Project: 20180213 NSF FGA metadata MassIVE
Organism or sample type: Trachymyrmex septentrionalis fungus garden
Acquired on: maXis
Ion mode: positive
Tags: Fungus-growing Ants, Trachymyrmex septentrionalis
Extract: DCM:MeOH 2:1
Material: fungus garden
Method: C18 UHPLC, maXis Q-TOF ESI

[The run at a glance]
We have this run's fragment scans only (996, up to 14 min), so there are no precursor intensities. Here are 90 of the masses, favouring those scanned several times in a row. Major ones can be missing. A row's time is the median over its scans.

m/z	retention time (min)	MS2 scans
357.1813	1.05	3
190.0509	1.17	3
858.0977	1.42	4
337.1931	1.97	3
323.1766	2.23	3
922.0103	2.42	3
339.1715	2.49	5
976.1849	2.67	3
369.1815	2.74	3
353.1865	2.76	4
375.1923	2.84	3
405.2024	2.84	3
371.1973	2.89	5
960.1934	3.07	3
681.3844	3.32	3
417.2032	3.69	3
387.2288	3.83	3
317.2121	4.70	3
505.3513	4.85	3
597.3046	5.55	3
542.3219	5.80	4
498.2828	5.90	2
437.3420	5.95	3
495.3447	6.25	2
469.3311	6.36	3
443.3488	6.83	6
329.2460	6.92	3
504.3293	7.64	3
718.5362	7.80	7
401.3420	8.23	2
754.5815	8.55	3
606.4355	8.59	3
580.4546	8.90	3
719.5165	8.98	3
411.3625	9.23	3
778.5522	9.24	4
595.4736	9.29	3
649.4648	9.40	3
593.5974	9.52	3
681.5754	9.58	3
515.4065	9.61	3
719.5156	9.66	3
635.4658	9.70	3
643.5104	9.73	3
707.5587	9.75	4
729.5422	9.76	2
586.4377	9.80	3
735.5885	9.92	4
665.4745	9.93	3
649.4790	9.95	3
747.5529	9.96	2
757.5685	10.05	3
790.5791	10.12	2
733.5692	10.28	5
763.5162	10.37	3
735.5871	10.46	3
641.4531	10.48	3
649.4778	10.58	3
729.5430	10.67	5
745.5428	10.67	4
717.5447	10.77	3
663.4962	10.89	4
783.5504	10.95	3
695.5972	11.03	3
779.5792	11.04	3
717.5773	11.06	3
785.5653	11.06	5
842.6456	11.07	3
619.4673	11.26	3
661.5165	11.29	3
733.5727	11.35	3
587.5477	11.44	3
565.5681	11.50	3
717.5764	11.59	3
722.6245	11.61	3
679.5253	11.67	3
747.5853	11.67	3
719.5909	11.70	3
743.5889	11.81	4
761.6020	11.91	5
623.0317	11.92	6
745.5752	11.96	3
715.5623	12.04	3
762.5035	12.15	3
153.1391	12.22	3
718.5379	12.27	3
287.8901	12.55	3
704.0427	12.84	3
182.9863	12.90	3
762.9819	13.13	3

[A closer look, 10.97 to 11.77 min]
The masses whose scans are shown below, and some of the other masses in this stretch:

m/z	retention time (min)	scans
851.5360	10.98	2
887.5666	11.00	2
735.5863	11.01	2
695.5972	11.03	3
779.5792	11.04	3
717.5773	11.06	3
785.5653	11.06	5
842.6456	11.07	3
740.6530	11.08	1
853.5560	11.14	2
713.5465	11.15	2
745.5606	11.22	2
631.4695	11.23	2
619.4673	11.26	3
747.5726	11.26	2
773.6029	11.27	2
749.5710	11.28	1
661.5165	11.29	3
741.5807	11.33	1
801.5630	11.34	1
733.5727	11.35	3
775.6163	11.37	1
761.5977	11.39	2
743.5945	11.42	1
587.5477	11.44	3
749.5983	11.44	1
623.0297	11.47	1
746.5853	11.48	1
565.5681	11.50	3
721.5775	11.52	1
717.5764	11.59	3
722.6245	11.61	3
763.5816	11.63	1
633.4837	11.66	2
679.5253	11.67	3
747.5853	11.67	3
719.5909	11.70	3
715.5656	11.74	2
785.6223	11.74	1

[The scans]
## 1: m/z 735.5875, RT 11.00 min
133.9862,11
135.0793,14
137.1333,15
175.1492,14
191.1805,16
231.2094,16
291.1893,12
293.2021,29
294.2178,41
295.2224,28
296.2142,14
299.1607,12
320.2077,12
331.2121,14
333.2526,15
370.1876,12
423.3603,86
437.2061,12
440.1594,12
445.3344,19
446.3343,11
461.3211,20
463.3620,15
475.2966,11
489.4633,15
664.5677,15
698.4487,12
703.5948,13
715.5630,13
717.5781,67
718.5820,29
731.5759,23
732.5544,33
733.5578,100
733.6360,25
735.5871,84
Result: Losses from the precursor: H2O to 717.5781. Low-mass fragments fit 137.1333 C10H17+. No confident formula. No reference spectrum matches.

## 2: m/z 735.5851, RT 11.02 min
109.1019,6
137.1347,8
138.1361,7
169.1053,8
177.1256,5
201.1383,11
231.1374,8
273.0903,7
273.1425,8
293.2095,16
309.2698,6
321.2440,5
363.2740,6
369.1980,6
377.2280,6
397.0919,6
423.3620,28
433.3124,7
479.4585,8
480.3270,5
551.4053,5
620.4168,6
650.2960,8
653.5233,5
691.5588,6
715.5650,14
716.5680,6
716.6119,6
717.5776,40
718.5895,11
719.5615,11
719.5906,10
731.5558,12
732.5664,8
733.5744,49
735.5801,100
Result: Losses from the precursor: H2O to 717.5776. Low-mass fragments fit 109.1019 C8H13+. No confident formula. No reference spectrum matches.

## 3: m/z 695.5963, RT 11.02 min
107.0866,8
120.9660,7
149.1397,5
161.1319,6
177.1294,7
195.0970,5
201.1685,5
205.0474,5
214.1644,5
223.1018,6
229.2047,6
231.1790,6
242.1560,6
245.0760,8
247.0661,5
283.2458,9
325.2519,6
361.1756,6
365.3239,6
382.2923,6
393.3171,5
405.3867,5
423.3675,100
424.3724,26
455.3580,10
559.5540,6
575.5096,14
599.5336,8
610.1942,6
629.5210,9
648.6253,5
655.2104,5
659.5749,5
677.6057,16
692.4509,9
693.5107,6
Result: Low-mass fragments fit 161.1319 C12H17+, 149.1397 C5H17N4O+, 107.0866 C8H11+. No confident formula. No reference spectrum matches.

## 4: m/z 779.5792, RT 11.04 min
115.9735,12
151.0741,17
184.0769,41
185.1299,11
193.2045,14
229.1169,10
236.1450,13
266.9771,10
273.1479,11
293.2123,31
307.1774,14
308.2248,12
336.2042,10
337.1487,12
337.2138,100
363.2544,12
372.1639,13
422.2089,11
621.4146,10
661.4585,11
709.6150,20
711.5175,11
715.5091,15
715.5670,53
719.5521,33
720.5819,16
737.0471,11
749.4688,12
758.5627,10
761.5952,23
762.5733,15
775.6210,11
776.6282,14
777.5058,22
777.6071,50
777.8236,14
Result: Losses from the precursor: CH2O2 + H2O to 715.5670, C5H8 to 711.5175. No confident formula. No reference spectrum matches.

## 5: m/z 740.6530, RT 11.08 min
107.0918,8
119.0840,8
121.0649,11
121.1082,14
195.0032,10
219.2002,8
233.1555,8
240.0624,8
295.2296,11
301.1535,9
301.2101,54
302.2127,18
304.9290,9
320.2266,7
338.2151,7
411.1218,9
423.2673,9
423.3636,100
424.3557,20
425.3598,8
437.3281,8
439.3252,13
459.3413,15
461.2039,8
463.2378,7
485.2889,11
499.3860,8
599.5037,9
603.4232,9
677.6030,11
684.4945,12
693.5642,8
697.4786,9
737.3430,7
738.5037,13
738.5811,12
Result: Best ion formula, uncertain: C48H86NO4+.

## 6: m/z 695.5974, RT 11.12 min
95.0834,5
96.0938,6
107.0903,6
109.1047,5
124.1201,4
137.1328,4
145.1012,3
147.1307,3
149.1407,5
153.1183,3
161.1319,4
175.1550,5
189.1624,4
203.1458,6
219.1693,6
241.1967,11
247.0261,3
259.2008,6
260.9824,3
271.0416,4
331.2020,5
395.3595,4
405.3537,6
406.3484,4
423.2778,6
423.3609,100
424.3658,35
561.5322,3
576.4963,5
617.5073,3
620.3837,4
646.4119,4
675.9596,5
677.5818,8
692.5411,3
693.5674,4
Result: Best ion formula, uncertain: C46H79O4+. Estimated probability 0.59.

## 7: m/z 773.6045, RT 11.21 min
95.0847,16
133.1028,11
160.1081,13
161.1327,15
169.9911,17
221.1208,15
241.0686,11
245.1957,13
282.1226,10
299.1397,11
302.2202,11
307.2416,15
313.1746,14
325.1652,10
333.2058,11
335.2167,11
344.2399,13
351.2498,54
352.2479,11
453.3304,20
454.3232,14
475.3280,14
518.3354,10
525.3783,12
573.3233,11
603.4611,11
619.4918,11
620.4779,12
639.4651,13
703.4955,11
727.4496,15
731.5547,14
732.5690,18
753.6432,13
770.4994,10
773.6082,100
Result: Losses from the precursor: C3H6 to 731.5547. Low-mass fragments fit 161.1327 C12H17+. No confident formula. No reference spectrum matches.

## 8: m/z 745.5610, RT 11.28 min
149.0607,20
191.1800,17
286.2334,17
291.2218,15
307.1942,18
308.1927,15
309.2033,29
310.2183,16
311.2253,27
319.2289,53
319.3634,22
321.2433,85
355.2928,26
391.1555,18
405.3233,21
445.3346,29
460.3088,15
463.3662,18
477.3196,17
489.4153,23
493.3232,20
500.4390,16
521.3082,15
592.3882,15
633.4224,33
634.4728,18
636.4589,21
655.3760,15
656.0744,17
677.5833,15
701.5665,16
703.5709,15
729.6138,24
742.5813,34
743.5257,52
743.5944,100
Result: Losses from the precursor: CO2 to 701.5665. Best ion formula, uncertain: C45H77O8+. This scan alone may not settle the call.

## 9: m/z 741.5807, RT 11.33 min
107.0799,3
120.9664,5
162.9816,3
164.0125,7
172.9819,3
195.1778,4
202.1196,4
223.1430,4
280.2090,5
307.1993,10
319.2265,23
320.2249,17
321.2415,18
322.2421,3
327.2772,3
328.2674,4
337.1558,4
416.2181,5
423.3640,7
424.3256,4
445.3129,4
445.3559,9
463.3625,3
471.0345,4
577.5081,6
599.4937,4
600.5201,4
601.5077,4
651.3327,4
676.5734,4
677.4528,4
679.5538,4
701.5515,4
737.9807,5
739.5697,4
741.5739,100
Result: Low-mass fragments fit 107.0799 C3H11N2O2+. No confident formula. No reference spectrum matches.

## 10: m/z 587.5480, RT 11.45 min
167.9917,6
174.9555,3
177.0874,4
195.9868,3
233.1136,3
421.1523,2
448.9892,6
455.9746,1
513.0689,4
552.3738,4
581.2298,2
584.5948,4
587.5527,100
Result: Composition C36H72N2NaO2+; not identified further. Another ion of the same compound would help confirm this.

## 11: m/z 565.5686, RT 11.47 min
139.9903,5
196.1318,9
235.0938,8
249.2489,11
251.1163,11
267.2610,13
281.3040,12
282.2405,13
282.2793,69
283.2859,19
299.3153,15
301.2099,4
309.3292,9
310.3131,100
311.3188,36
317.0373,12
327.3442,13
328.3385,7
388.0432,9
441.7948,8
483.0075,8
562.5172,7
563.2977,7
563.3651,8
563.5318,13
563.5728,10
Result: Composition C36H73N2O2+; not identified further. This scan alone may not settle the call.

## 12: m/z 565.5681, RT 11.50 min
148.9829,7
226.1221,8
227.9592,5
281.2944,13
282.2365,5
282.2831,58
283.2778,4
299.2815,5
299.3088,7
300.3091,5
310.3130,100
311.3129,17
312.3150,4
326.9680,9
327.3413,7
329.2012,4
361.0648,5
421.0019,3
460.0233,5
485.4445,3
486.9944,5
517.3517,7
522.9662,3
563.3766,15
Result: Composition C36H73N2O2+; not identified further. This scan alone may not settle the call.

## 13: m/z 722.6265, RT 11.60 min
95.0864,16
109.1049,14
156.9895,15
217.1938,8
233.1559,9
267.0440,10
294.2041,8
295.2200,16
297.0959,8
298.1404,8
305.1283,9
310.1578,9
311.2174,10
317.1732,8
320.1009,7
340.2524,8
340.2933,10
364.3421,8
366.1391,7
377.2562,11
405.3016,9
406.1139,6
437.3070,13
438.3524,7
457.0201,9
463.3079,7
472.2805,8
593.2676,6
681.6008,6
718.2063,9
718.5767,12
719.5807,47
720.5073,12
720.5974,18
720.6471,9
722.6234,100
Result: Composition C42H85NNaO6+; not identified further. Another ion of the same compound would help confirm this.

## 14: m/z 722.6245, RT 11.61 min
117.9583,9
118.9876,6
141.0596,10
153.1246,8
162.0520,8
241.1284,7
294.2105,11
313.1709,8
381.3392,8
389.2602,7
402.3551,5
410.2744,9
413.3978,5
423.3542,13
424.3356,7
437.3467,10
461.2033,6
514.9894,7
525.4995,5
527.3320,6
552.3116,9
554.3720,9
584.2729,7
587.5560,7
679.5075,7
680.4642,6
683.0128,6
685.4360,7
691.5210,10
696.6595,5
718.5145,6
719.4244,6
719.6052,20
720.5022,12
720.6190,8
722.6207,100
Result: Best ion formula, uncertain: C42H85NNaO6+. Another ion of the same compound would help confirm this.

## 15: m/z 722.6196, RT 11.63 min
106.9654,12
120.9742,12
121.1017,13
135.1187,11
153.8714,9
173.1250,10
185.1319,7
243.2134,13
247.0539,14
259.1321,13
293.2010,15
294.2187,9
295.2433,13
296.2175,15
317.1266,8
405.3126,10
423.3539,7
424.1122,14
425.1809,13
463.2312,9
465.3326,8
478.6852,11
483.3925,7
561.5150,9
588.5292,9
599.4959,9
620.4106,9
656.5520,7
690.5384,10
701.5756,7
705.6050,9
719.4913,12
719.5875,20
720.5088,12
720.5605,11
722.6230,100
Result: Best ion formula, uncertain: C42H85NNaO6+. Another ion of the same compound would help confirm this.

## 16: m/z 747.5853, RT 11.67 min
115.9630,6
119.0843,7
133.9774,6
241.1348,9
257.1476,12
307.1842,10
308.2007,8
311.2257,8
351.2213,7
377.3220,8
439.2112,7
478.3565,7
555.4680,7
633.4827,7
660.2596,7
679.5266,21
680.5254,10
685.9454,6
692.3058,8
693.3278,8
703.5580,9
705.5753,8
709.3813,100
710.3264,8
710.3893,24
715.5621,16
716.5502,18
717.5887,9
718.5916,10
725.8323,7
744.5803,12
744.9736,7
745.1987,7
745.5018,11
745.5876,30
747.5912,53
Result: Losses from the precursor: CH4O to 715.5621, C5H8 to 679.5266. No confident formula. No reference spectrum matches.

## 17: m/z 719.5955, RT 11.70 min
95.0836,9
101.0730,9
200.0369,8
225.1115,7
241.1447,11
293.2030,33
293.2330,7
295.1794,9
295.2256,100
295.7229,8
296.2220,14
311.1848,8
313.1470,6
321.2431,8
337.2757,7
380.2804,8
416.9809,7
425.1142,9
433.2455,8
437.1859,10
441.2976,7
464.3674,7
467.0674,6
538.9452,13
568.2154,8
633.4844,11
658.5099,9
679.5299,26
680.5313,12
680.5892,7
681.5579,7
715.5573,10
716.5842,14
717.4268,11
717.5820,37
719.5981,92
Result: Candidate ion formulas, none certain: C43H79N2O6+, score 0.11. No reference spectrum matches.

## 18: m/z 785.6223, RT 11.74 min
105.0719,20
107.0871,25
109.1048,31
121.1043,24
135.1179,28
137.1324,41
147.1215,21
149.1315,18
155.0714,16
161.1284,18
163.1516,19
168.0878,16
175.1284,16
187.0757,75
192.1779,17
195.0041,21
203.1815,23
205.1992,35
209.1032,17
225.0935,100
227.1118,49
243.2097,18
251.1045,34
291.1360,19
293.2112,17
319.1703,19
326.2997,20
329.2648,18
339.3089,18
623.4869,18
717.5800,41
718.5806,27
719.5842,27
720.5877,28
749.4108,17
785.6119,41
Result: Best ion formula, uncertain: C56H81O2+. Much of the strong signal is not assigned to this ion.

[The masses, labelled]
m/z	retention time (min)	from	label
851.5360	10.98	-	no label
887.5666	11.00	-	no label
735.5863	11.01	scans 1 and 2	no label
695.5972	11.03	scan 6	tentatively C46H79O4+
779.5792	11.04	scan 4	no label
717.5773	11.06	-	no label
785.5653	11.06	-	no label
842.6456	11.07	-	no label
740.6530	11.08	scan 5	tentatively C48H86NO4+
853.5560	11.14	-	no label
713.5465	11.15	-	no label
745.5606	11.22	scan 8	tentatively C45H77O8+
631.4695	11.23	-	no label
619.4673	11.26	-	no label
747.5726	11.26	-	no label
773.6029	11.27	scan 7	no label
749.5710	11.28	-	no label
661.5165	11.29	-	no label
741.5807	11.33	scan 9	no label
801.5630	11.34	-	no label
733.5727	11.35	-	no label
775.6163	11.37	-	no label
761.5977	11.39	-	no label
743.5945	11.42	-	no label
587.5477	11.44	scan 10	probably C36H72N2NaO2+
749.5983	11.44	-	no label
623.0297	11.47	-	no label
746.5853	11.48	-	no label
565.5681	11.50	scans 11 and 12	probably C36H73N2O2+
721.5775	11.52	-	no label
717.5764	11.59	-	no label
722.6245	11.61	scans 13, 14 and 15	probably C42H85NNaO6+
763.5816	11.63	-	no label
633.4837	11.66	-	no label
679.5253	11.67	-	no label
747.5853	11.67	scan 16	no label
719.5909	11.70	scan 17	no label
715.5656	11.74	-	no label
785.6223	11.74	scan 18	tentatively C56H81O2+ (the spectrum may be mixed)